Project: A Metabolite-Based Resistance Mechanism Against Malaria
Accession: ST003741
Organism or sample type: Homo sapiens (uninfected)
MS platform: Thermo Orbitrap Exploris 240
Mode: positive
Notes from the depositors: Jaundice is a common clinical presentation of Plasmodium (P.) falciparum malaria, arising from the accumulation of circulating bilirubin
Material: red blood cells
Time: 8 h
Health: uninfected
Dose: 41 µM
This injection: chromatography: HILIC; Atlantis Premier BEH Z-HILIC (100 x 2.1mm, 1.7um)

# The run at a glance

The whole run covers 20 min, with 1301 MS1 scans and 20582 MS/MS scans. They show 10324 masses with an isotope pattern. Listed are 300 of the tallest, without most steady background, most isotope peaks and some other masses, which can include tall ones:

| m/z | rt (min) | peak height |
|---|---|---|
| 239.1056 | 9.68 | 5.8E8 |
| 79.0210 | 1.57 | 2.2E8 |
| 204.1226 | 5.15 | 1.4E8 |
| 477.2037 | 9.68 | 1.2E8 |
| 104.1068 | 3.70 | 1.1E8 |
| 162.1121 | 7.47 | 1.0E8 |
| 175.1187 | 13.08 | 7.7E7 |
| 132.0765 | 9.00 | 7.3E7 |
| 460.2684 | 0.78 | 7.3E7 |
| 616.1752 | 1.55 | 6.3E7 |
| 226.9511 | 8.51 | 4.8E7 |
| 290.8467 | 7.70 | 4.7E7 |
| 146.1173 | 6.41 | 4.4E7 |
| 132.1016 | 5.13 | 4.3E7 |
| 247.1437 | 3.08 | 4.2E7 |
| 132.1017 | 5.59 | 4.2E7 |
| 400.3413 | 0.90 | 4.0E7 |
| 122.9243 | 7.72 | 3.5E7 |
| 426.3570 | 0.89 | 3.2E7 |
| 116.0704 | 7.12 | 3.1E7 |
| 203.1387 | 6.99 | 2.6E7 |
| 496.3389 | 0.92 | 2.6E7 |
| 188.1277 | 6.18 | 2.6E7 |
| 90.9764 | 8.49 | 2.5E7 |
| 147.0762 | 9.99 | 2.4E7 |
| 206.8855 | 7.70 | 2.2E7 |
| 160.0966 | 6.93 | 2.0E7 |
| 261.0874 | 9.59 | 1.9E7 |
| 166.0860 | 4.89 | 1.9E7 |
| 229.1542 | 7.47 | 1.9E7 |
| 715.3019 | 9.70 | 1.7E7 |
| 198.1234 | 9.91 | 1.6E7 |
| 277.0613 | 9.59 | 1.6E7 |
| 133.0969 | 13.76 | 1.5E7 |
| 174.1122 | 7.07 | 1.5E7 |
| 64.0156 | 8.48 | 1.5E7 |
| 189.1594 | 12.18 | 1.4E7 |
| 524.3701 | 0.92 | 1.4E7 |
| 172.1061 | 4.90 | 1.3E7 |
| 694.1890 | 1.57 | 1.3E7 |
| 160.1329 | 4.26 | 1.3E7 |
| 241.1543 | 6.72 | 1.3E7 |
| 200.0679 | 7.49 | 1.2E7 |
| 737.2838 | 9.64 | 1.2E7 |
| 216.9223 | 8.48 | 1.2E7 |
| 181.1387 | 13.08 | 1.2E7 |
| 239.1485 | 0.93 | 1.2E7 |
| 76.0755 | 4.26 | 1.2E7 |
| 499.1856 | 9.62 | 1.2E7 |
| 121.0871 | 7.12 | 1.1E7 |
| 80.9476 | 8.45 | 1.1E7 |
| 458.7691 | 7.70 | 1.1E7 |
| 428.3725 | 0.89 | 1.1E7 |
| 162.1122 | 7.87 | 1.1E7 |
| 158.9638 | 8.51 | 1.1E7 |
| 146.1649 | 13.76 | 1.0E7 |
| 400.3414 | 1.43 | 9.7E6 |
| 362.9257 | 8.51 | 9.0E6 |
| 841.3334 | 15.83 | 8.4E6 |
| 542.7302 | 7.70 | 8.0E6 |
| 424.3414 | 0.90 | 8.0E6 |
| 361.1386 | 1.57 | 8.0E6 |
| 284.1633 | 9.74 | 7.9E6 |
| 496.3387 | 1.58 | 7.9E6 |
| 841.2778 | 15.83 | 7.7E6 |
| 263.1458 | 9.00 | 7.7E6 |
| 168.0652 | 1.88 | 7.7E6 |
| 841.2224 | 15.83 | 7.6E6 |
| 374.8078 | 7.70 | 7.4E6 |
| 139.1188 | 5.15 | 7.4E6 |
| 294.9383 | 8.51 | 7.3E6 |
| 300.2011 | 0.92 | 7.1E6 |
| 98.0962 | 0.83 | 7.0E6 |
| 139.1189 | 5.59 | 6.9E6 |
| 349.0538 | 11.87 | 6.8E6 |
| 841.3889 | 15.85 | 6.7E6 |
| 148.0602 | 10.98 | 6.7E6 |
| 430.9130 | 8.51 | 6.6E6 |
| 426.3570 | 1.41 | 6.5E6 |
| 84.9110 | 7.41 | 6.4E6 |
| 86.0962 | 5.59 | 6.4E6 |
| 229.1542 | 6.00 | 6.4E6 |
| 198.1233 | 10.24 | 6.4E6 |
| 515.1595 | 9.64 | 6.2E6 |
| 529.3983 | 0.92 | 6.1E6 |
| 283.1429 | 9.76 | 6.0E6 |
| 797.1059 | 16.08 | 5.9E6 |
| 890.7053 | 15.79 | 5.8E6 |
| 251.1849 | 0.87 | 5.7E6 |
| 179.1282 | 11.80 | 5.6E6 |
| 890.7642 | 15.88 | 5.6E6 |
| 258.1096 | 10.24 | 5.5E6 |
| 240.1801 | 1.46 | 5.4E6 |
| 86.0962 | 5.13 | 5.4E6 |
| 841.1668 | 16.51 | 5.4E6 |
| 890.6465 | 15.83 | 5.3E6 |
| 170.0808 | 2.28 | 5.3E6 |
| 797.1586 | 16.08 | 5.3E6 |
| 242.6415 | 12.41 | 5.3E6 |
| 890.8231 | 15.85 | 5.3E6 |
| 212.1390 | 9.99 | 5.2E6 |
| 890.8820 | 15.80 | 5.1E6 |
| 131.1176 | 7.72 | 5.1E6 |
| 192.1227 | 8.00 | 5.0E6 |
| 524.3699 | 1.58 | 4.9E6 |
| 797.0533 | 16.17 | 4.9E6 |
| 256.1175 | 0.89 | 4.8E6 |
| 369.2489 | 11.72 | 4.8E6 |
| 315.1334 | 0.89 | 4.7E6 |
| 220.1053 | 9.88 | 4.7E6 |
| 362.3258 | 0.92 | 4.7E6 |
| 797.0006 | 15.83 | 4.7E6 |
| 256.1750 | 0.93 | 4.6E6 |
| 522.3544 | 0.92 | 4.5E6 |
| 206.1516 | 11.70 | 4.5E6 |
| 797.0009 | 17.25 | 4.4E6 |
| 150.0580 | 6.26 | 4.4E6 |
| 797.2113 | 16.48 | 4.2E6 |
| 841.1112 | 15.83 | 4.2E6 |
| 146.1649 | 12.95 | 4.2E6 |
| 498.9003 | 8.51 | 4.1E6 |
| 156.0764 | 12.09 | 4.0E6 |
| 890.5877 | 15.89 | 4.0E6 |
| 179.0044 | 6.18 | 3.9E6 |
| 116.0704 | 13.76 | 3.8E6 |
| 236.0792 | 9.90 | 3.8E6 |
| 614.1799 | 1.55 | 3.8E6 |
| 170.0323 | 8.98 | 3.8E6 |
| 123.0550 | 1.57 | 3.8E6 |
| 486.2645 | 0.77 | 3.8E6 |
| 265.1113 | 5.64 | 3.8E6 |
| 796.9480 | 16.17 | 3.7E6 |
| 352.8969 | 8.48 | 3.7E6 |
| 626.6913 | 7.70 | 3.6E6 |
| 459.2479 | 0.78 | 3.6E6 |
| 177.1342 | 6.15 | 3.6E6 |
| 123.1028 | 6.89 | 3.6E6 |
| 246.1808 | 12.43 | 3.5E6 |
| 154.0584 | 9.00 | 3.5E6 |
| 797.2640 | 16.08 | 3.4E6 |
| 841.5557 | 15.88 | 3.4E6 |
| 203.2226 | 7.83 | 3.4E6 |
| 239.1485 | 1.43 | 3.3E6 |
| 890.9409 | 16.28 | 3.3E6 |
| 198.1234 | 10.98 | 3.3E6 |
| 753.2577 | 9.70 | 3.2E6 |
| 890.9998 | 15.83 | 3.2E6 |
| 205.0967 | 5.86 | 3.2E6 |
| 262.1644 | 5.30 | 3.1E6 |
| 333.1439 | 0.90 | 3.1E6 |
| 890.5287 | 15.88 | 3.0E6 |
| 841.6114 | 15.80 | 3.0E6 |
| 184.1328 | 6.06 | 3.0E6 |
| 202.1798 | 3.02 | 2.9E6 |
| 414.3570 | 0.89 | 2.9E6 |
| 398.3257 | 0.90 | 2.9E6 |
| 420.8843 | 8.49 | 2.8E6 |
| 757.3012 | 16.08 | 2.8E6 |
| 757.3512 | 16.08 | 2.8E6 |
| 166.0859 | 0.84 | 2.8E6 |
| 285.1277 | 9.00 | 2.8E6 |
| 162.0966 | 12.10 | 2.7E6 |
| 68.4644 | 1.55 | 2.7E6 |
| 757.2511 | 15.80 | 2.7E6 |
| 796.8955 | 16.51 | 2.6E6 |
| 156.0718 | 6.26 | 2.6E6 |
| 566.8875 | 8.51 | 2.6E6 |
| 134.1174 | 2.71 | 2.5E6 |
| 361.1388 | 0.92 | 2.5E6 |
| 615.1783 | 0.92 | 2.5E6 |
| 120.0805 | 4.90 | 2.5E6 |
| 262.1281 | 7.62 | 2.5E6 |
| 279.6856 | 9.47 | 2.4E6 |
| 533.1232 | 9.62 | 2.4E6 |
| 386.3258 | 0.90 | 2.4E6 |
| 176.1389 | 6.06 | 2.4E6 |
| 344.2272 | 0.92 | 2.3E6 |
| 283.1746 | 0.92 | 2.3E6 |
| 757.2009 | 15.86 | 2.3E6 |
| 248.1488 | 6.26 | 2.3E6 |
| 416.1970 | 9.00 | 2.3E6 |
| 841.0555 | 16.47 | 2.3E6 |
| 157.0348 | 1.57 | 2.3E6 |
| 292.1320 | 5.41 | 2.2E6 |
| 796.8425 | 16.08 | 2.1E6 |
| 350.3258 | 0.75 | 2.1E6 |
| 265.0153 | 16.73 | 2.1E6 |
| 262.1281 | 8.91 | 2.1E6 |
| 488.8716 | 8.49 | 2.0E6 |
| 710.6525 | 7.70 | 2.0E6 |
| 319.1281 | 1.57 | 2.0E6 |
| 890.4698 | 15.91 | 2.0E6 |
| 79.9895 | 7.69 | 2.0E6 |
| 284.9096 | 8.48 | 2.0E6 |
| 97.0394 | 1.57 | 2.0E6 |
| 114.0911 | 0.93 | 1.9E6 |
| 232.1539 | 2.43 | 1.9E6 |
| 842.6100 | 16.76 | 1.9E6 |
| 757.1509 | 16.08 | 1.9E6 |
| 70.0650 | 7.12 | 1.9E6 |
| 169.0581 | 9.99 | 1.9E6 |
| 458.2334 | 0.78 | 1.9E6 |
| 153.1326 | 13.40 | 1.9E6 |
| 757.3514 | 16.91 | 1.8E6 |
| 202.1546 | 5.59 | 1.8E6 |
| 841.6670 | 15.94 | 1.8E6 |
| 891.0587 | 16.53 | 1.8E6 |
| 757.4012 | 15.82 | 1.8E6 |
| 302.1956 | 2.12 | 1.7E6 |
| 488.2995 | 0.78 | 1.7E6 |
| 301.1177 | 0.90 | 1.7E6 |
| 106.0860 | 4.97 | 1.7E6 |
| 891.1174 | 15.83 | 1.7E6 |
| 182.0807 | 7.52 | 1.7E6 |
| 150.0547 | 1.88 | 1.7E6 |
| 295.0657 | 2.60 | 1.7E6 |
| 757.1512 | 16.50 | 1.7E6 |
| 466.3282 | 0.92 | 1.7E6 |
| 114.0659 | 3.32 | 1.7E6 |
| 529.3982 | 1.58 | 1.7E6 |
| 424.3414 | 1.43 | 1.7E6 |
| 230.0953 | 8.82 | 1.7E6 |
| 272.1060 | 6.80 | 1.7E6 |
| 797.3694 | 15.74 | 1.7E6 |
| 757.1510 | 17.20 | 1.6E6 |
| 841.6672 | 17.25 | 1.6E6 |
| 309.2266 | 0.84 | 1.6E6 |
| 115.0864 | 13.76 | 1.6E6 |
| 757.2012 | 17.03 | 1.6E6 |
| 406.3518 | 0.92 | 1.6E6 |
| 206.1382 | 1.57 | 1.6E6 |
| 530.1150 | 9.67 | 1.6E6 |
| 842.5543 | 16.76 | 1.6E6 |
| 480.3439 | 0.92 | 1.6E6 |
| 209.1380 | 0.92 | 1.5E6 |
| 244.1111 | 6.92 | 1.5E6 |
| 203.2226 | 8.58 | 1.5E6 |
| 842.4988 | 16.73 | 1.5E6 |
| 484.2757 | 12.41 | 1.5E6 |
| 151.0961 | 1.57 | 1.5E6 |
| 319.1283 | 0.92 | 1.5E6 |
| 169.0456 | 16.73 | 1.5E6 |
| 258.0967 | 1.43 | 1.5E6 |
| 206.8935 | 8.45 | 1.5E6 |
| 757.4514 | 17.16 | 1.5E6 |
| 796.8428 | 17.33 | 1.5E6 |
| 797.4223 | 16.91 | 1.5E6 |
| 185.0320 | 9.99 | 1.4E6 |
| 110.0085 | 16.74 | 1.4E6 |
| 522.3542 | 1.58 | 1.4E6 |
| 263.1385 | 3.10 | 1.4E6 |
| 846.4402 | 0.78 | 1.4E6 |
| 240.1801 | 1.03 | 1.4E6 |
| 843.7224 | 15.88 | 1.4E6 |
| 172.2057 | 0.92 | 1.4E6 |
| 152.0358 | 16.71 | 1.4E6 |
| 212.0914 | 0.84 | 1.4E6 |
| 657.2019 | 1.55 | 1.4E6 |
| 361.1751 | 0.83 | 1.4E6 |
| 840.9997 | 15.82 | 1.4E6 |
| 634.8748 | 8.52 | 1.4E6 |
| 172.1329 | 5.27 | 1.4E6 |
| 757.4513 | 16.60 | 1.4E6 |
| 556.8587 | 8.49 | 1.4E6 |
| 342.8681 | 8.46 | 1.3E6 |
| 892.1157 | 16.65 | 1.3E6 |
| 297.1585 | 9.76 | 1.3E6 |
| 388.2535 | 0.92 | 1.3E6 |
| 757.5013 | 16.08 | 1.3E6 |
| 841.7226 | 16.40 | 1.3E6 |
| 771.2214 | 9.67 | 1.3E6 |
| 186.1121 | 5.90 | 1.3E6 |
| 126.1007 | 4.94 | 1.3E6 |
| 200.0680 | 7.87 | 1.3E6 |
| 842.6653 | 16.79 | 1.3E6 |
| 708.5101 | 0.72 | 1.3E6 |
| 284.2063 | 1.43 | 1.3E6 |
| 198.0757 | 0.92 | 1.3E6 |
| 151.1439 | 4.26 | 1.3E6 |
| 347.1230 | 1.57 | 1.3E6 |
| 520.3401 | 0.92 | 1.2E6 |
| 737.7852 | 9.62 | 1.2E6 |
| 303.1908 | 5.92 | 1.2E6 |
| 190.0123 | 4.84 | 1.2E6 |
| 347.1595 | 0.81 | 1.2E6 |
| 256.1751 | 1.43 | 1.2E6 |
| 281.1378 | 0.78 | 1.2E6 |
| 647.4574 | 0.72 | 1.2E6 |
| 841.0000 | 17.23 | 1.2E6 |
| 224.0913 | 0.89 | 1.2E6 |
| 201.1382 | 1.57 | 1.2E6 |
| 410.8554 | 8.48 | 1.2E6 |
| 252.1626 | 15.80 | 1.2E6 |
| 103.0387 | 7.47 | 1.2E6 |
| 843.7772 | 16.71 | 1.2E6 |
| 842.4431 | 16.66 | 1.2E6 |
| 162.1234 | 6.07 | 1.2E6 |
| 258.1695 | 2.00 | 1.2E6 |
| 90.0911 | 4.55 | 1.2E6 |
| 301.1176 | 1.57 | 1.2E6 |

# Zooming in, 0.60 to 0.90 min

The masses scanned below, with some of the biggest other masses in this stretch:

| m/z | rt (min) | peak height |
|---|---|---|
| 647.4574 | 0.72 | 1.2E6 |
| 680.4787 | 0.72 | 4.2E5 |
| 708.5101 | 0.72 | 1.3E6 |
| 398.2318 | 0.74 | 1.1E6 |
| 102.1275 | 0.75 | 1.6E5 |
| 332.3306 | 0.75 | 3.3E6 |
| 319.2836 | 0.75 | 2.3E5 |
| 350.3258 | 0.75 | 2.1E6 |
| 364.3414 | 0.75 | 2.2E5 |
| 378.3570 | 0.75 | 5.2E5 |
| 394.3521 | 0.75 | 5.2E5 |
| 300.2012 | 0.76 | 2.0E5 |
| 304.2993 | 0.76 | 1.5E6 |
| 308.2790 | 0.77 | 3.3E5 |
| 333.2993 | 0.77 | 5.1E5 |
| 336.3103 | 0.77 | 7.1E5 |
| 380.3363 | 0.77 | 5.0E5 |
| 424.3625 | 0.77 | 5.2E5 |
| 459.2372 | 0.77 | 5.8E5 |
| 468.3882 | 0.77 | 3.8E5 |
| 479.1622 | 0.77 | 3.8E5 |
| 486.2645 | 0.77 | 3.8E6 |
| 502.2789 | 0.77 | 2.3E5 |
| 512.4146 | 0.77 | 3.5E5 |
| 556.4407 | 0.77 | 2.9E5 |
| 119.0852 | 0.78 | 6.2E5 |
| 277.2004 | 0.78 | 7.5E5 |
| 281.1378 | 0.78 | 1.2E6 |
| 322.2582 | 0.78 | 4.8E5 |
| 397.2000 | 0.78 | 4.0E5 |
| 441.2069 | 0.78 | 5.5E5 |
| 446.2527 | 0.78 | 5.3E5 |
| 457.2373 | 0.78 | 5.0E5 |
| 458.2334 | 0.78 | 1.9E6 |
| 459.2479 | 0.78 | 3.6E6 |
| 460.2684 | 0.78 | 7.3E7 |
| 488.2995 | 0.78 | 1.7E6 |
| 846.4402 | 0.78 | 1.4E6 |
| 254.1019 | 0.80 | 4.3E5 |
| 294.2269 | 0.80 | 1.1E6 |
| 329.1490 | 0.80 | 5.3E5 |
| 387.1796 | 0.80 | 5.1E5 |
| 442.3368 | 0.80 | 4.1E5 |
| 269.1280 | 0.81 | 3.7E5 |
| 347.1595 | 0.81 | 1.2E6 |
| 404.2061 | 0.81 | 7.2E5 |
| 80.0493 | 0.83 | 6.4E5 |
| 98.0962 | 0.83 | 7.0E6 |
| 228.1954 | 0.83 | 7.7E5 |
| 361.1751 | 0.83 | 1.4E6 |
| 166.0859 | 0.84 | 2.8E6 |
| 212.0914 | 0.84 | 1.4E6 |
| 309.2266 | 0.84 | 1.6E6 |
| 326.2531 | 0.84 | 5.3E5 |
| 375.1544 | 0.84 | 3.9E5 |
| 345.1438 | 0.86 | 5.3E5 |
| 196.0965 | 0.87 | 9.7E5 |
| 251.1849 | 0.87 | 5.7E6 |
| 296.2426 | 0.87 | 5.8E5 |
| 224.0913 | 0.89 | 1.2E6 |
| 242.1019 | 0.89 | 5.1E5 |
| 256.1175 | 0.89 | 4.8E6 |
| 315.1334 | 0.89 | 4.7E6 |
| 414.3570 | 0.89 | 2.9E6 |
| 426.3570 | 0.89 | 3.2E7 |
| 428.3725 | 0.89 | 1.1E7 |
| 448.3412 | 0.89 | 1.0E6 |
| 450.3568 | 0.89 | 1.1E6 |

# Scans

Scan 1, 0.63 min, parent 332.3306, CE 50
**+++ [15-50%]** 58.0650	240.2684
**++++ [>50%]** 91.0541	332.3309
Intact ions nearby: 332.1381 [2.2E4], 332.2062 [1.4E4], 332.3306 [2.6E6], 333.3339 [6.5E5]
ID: Benzyl-dimethyl-tetradecylammonium, CCCCCCCCCCCCCC[N+](C)(C)Cc1ccccc1 or a close isomer (C23H42N, [M]+).
Fragment ions:
- 332.3309 = C23H42N+ precursor
- 240.2684 = C16H34N+ loss of C7H8
- 91.0541 = C7H7+
- 58.0650 = C3H8N+

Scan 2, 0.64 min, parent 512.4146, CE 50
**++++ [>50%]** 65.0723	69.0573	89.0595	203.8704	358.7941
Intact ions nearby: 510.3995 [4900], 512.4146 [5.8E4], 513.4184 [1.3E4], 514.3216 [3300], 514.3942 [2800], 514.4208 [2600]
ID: Best ion formula, uncertain: C26H58NO8+. A better scan would help confirm this. Some main peaks are unassigned, so the spectrum may be mixed.

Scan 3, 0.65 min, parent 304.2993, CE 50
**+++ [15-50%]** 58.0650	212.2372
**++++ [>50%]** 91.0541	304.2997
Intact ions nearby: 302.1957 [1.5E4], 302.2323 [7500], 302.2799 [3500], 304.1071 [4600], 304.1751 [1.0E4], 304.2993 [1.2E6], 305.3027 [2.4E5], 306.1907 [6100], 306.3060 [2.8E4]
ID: Benzododecinium, CCCCCCCCCCCC[N+](C)(C)Cc1ccccc1 or a close isomer (C21H38N, [M]+).
Fragment ions:
- 304.2997 = C21H38N+ precursor
- 212.2372 = C14H30N+ loss of C7H8
- 91.0541 = C7H7+
- 58.0650 = C3H8N+

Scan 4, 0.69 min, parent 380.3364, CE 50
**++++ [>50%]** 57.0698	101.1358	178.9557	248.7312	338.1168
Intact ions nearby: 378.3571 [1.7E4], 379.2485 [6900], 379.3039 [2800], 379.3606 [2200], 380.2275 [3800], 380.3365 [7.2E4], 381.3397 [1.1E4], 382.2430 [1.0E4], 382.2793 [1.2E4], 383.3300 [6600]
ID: Ion formula C20H46NO5+; adduct and structure open. A better scan would help confirm this. Some main peaks are unassigned, so the spectrum may be mixed.

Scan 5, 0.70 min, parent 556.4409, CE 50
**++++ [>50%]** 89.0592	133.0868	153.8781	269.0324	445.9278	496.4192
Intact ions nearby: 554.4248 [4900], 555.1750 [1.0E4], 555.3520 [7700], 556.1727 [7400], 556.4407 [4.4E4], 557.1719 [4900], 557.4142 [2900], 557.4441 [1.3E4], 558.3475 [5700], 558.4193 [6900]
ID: [M+NH4]+ of C28H58O9; a weak lead is Octaethylene glycol monododecyl ether, CCCCCCCCCCCCOCCOCCOCCOCCOCCOCCOCCOCCO or something close to it.

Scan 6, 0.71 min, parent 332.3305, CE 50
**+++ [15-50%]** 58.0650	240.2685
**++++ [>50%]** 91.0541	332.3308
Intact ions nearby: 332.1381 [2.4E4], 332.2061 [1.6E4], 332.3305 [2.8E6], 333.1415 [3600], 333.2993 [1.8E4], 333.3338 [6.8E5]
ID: Benzyl-dimethyl-tetradecylammonium, CCCCCCCCCCCCCC[N+](C)(C)Cc1ccccc1 or a close isomer (C23H42N, [M]+). Class: Benzene and substituted derivatives.
Fragment ions:
- 332.3308 = C23H42N+ precursor
- 240.2685 = C16H34N+ loss of C7H8
- 91.0541 = C7H7+
- 58.0650 = C3H8N+

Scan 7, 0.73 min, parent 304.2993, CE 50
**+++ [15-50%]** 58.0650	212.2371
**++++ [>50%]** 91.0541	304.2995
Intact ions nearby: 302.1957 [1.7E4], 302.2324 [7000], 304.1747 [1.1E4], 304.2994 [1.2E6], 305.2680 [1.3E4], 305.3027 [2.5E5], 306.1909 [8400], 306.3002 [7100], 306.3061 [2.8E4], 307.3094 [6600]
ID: Ion formula C21H38N+; adduct and structure open.
Fragment ions:
- 304.2995 = C21H38N+ precursor
- 212.2371 = C14H30N+ loss of C7H8
- 91.0541 = C7H7+
- 58.0650 = C3H8N+

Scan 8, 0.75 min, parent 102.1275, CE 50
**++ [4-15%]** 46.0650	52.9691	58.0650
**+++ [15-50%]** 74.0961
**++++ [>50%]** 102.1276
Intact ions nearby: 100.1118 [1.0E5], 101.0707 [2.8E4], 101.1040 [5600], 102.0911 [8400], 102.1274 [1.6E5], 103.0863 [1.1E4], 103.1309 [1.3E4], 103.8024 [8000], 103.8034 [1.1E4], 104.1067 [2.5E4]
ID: [M+H]+ of C6H15N; a weak lead is Triethylamine, CCN(CC)CC or something close to it. Class: Organonitrogen compounds.
Fragment ions:
- 102.1276 = C6H16N+ precursor
- 74.0961 = C4H12N+ loss of C2H4
- 58.0650 = C3H8N+ loss of C3H8
- 46.0650 = C2H8N+ loss of C4H8
Candidates for C6H15N [M+H]+, with the chance of each:
- 48% Triethylamine, CCN(CC)CC
- 52% none of these

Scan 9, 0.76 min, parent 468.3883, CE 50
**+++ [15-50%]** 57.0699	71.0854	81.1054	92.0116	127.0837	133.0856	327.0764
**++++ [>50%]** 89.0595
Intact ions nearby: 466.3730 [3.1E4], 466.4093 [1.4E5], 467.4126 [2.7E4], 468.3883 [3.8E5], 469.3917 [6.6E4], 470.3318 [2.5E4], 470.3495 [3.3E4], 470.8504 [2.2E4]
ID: [M+NH4]+ of C24H50O7; a weak lead is Hexaethylene glycol monododecyl ether, CCCCCCCCCCCCOCCOCCOCCOCCOCCOCCO or something close to it.
Fragment ions:
- 71.0854 = C5H11+
- 57.0699 = C4H9+

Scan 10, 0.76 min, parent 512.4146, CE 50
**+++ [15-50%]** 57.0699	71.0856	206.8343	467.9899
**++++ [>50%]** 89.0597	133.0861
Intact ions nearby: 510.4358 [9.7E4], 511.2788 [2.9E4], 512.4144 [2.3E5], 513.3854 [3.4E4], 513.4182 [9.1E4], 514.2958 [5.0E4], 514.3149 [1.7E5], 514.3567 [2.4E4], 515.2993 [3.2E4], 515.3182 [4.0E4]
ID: [M+NH4]+ of C26H54O8; probably Dodecylheptaglycol, CCCCCCCCCCCCOCCOCCOCCOCCOCCOCCOCCO or a near isomer. Class: Organooxygen compounds.
Fragment ions:
- 133.0861 = C6H13O3+
- 89.0597 = C4H9O2+
- 71.0856 = C5H11+
- 57.0699 = C4H9+

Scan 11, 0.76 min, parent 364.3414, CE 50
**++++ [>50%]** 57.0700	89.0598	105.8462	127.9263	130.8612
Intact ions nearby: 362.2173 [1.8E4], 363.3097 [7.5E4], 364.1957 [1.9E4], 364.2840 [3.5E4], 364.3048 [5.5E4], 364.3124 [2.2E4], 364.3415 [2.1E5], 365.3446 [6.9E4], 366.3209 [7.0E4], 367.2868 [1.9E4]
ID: [M+NH4]+ of C20H42O4; a weak lead is 2-[2-(2-tetradecoxyethoxy)ethoxy]ethanol, CCCCCCCCCCCCCCOCCOCCOCCO or something close to it. A better scan would help confirm this.
Fragment ions:
- 57.0700 = C4H9+

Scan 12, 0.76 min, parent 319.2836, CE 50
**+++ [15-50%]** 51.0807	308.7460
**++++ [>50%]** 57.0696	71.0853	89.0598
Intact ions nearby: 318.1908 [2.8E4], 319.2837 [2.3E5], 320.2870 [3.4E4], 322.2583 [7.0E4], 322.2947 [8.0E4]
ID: [M+H]+ of C18H38O4; a weak lead is 1-[2-[2-(2-butoxyethoxy)ethoxy]ethoxy]octane, CCCCCCCCOCCOCCOCCOCCCC or something close to it. Class: Organooxygen compounds.
Fragment ions:
- 71.0853 = C5H11+
- 57.0696 = C4H9+

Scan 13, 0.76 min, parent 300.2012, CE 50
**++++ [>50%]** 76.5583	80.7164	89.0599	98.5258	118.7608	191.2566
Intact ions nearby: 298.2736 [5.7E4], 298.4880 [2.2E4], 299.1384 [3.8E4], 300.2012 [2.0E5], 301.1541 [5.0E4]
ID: Best ion formula, uncertain: C12H30NO7+. A better scan would help confirm this. Some main peaks are unassigned, so the spectrum may be mixed.

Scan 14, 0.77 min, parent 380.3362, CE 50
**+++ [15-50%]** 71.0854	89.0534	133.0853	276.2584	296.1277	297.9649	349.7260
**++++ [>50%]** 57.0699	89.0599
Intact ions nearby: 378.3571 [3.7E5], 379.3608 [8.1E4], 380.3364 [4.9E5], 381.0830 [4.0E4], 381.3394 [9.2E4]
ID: [M+NH4]+ of C20H42O5; a weak lead is 3,6,9,12-Tetraoxatetracosan-1-ol, CCCCCCCCCCCCOCCOCCOCCOCCO or something close to it.
Fragment ions:
- 71.0854 = C5H11+
- 57.0699 = C4H9+

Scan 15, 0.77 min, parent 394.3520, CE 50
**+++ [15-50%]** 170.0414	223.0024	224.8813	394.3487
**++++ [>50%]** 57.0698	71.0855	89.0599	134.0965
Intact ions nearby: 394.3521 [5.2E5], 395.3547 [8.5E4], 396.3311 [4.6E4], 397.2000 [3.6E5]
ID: Ion formula C21H48NO5+; adduct and structure open. This ion alone may not settle the call.
Fragment ions:
- 394.3487 = C21H48NO5+ precursor
- 71.0855 = C5H11+
- 57.0698 = C4H9+

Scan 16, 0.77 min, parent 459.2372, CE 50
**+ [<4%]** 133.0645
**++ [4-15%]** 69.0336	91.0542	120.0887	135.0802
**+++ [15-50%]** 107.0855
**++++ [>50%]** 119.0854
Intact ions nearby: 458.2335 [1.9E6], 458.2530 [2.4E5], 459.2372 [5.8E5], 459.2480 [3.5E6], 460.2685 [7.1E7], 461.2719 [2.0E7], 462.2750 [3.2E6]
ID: Best ion formula, uncertain: C26H35O7+. The spectrum may be mixed.
Fragment ions:
- 135.0802 = C9H11O+
- 119.0854 = C9H11+
- 107.0855 = C8H11+
- 91.0542 = C7H7+
- 69.0336 = C4H5O+

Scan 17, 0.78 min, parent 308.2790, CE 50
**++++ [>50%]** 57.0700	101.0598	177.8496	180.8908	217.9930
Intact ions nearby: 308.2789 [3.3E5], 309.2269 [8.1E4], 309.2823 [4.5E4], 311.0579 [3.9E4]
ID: Ion formula C16H38NO4+; adduct and structure open. A better scan would help confirm this. Some main peaks are unassigned, so the spectrum may be mixed.

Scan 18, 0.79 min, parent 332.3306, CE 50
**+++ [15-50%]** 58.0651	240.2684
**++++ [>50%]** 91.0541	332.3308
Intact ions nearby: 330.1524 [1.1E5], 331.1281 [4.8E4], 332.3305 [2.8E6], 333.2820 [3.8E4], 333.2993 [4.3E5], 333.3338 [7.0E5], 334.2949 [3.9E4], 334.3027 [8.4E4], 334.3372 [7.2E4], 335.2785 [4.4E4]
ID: Benzyl-dimethyl-tetradecylammonium, CCCCCCCCCCCCCC[N+](C)(C)Cc1ccccc1 or a close isomer (C23H42N, [M]+). Class: Benzene and substituted derivatives.
Fragment ions:
- 332.3308 = C23H42N+ precursor
- 240.2684 = C16H34N+ loss of C7H8
- 91.0541 = C7H7+
- 58.0651 = C3H8N+

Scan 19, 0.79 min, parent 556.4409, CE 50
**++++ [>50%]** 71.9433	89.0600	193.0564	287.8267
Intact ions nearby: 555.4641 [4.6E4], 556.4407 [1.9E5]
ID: Best ion formula, uncertain: C28H62NO9+.

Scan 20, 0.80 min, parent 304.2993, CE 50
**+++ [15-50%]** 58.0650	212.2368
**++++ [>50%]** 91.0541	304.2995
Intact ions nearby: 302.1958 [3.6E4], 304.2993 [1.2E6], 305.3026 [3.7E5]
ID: Ion formula C21H38N+; adduct and structure open.
Fragment ions:
- 304.2995 = C21H38N+ precursor
- 212.2368 = C14H30N+ loss of C7H8
- 91.0541 = C7H7+
- 58.0650 = C3H8N+

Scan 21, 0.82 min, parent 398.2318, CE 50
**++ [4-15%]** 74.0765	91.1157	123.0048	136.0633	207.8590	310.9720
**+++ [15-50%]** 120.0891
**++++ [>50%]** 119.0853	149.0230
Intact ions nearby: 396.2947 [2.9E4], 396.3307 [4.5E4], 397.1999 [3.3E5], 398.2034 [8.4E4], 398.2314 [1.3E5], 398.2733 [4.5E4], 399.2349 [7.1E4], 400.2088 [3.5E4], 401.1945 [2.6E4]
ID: Best ion formula, uncertain: C24H32NO4+.
Fragment ions:
- 149.0230 = C8H5O3+
- 119.0853 = C9H11+

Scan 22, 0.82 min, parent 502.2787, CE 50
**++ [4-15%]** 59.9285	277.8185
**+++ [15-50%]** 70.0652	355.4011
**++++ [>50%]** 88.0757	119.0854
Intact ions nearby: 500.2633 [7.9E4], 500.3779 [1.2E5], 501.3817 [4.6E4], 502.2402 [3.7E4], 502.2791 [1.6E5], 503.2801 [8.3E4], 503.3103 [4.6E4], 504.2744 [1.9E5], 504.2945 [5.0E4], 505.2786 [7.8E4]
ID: By mass alone: 119.0854 C9H11+, 88.0757 C4H10NO+, 70.0652 C4H8N+. Tentative formulas, best first: C28H40NO7+, score 0.61. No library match.

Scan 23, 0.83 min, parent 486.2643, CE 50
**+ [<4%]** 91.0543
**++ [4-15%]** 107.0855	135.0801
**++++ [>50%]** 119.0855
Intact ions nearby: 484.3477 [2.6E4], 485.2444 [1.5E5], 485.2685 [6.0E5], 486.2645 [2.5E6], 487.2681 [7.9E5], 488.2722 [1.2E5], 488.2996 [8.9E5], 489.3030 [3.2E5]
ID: By mass alone: 135.0801 C9H11O+, 119.0855 C9H11+, 107.0855 C8H11+. Tentative formulas, best first: C31H36NO4+, score 0.10. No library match.

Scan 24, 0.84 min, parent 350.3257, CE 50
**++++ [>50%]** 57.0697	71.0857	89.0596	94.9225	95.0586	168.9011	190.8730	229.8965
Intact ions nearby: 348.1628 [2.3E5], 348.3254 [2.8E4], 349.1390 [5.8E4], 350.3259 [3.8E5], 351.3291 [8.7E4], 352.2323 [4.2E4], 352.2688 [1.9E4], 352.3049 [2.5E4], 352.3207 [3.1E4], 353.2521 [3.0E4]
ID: Best ion formula, uncertain: C19H44NO4+. A better scan would help confirm this.

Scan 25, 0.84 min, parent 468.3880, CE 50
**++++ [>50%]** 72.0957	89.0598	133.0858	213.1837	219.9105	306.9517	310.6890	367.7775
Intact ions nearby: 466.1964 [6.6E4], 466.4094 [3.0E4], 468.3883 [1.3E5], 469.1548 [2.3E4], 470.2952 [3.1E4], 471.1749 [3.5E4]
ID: Best ion formula, uncertain: C24H54NO7+. A better scan would help confirm this. Some main peaks are unassigned, so the spectrum may be mixed.

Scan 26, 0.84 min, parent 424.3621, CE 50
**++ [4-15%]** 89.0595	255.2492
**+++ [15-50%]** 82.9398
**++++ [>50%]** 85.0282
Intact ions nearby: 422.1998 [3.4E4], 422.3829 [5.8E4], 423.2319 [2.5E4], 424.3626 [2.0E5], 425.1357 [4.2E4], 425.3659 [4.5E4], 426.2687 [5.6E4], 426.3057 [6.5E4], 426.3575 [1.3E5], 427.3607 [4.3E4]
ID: [M+NH4]+ of C22H46O6; a weak lead is Laureth-5, CCCCCCCCCCCCOCCOCCOCCOCCOCCO or something close to it. A better scan would help confirm this.
Fragment ions:
- 85.0282 = C4H5O2+

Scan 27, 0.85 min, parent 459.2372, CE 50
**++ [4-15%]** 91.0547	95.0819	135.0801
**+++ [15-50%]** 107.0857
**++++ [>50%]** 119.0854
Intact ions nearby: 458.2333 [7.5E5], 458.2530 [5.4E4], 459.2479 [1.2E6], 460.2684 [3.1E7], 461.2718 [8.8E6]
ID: By mass alone: 135.0801 C9H11O+, 119.0854 C9H11+, 107.0857 C8H11+. Formula: undetermined. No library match. The spectrum may be mixed.

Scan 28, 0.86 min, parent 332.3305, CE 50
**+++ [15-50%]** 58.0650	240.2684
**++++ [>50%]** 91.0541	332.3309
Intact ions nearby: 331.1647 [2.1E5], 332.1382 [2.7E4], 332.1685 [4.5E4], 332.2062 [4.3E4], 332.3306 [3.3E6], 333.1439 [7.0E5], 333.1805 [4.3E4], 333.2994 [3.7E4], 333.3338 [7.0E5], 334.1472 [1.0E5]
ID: Ion formula C23H42N+; adduct and structure open.
Fragment ions:
- 332.3309 = C23H42N+ precursor
- 240.2684 = C16H34N+ loss of C7H8
- 91.0541 = C7H7+
- 58.0650 = C3H8N+

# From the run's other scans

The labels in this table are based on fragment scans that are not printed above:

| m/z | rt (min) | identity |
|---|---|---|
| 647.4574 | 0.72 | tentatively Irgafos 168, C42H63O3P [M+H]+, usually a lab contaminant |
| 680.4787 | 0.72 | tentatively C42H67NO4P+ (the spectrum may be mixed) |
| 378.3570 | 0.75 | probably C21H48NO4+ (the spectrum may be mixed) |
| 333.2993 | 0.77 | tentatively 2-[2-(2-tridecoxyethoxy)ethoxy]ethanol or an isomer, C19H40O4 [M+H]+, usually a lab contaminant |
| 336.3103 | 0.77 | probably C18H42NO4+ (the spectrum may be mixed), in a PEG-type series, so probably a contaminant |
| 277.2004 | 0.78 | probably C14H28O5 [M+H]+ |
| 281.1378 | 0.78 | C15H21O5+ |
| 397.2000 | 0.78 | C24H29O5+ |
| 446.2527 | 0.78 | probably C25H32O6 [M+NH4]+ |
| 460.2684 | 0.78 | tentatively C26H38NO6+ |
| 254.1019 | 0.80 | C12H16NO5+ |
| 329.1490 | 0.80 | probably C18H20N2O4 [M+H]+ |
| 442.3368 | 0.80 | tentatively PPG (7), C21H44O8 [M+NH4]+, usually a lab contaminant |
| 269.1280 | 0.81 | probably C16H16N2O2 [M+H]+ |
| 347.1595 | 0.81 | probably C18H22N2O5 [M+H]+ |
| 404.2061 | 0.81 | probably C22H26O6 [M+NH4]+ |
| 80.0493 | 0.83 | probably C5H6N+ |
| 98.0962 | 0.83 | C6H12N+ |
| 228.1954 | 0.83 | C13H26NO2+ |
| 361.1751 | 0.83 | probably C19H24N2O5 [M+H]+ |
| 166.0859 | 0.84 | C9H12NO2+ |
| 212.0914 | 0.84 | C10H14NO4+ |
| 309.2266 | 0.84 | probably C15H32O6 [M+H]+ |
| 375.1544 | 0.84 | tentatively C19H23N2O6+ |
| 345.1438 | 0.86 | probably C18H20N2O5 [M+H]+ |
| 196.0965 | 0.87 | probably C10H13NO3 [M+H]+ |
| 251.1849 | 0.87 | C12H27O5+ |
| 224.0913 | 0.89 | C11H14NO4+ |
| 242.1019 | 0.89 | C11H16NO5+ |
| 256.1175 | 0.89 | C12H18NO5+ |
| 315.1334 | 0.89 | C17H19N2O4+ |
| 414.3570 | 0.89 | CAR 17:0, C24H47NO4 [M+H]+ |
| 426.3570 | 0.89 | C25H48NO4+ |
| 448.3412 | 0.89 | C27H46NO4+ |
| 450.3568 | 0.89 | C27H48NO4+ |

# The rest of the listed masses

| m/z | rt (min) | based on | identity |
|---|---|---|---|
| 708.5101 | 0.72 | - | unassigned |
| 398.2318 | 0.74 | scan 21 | tentatively C24H32NO4+ |
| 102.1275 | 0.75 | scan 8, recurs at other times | tentatively Triethylamine or an isomer, C6H15N [M+H]+, usually a lab contaminant (perhaps background, or a peak's tail) |
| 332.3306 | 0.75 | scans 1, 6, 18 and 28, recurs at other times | Benzyl-dimethyl-tetradecylammonium or an isomer, C23H42N [M]+, usually a lab contaminant (perhaps background, or a peak's tail) |
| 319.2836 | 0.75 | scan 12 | tentatively 1-[2-[2-(2-butoxyethoxy)ethoxy]ethoxy]octane or an isomer, C18H38O4 [M+H]+, usually a lab contaminant |
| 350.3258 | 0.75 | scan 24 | tentatively C19H44NO4+ |
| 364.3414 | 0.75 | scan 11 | tentatively 2-[2-(2-tetradecoxyethoxy)ethoxy]ethanol or an isomer, C20H42O4 [M+NH4]+, usually a lab contaminant |
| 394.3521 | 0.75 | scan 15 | probably C21H48NO5+ |
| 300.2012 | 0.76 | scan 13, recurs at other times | tentatively C12H30NO7+ (the spectrum may be mixed) (perhaps background, or a peak's tail) |
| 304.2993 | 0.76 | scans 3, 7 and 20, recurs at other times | Benzododecinium or an isomer, C21H38N [M]+, usually a lab contaminant (perhaps background, or a peak's tail) |
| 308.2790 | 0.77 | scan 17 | probably C16H38NO4+ (the spectrum may be mixed) |
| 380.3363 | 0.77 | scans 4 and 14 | tentatively 3,6,9,12-Tetraoxatetracosan-1-ol or an isomer, C20H42O5 [M+NH4]+, usually a lab contaminant |
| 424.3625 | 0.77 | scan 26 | tentatively Laureth-5 or an isomer, C22H46O6 [M+NH4]+, usually a lab contaminant |
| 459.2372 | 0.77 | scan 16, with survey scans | probably an isotope peak of 458.2334, and not the ion that its scan alone suggests |
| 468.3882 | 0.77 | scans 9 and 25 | tentatively Hexaethylene glycol monododecyl ether or an isomer, C24H50O7 [M+NH4]+, usually a lab contaminant |
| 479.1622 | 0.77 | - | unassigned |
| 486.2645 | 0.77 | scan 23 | unassigned |
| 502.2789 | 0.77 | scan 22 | unassigned |
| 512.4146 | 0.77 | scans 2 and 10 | likely Dodecylheptaglycol or an isomer, C26H54O8 [M+NH4]+, usually a lab contaminant |
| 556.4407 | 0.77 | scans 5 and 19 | tentatively Octaethylene glycol monododecyl ether or an isomer, C28H58O9 [M+NH4]+, usually a lab contaminant |
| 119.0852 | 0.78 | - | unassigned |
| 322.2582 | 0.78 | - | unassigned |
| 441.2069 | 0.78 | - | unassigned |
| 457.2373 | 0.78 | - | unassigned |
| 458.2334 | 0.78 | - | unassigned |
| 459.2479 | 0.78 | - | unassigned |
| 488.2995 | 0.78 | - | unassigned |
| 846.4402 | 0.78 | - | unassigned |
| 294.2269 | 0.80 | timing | probably [M+NH4]+ of the molecule that gives 277.2004 (C14H28O5) |
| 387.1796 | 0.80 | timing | probably [M+H]+ of the molecule that gives 404.2061 (C22H26O6) |
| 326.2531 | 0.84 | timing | probably [M+NH4]+ of the molecule that gives 309.2266 (C15H32O6) |
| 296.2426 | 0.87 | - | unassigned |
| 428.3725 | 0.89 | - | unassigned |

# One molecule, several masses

- At 0.78 min, 2 masses probably come from one molecule, C14H28O5: 277.2004 [M+H]+ and 294.2269 [M+NH4]+.
- At 0.81 min, 2 masses probably come from one molecule, C22H26O6: 404.2061 [M+NH4]+ and 387.1796 [M+H]+.
- At 0.84 min, 2 masses probably come from one molecule, C15H32O6: 309.2266 [M+H]+ and 326.2531 [M+NH4]+.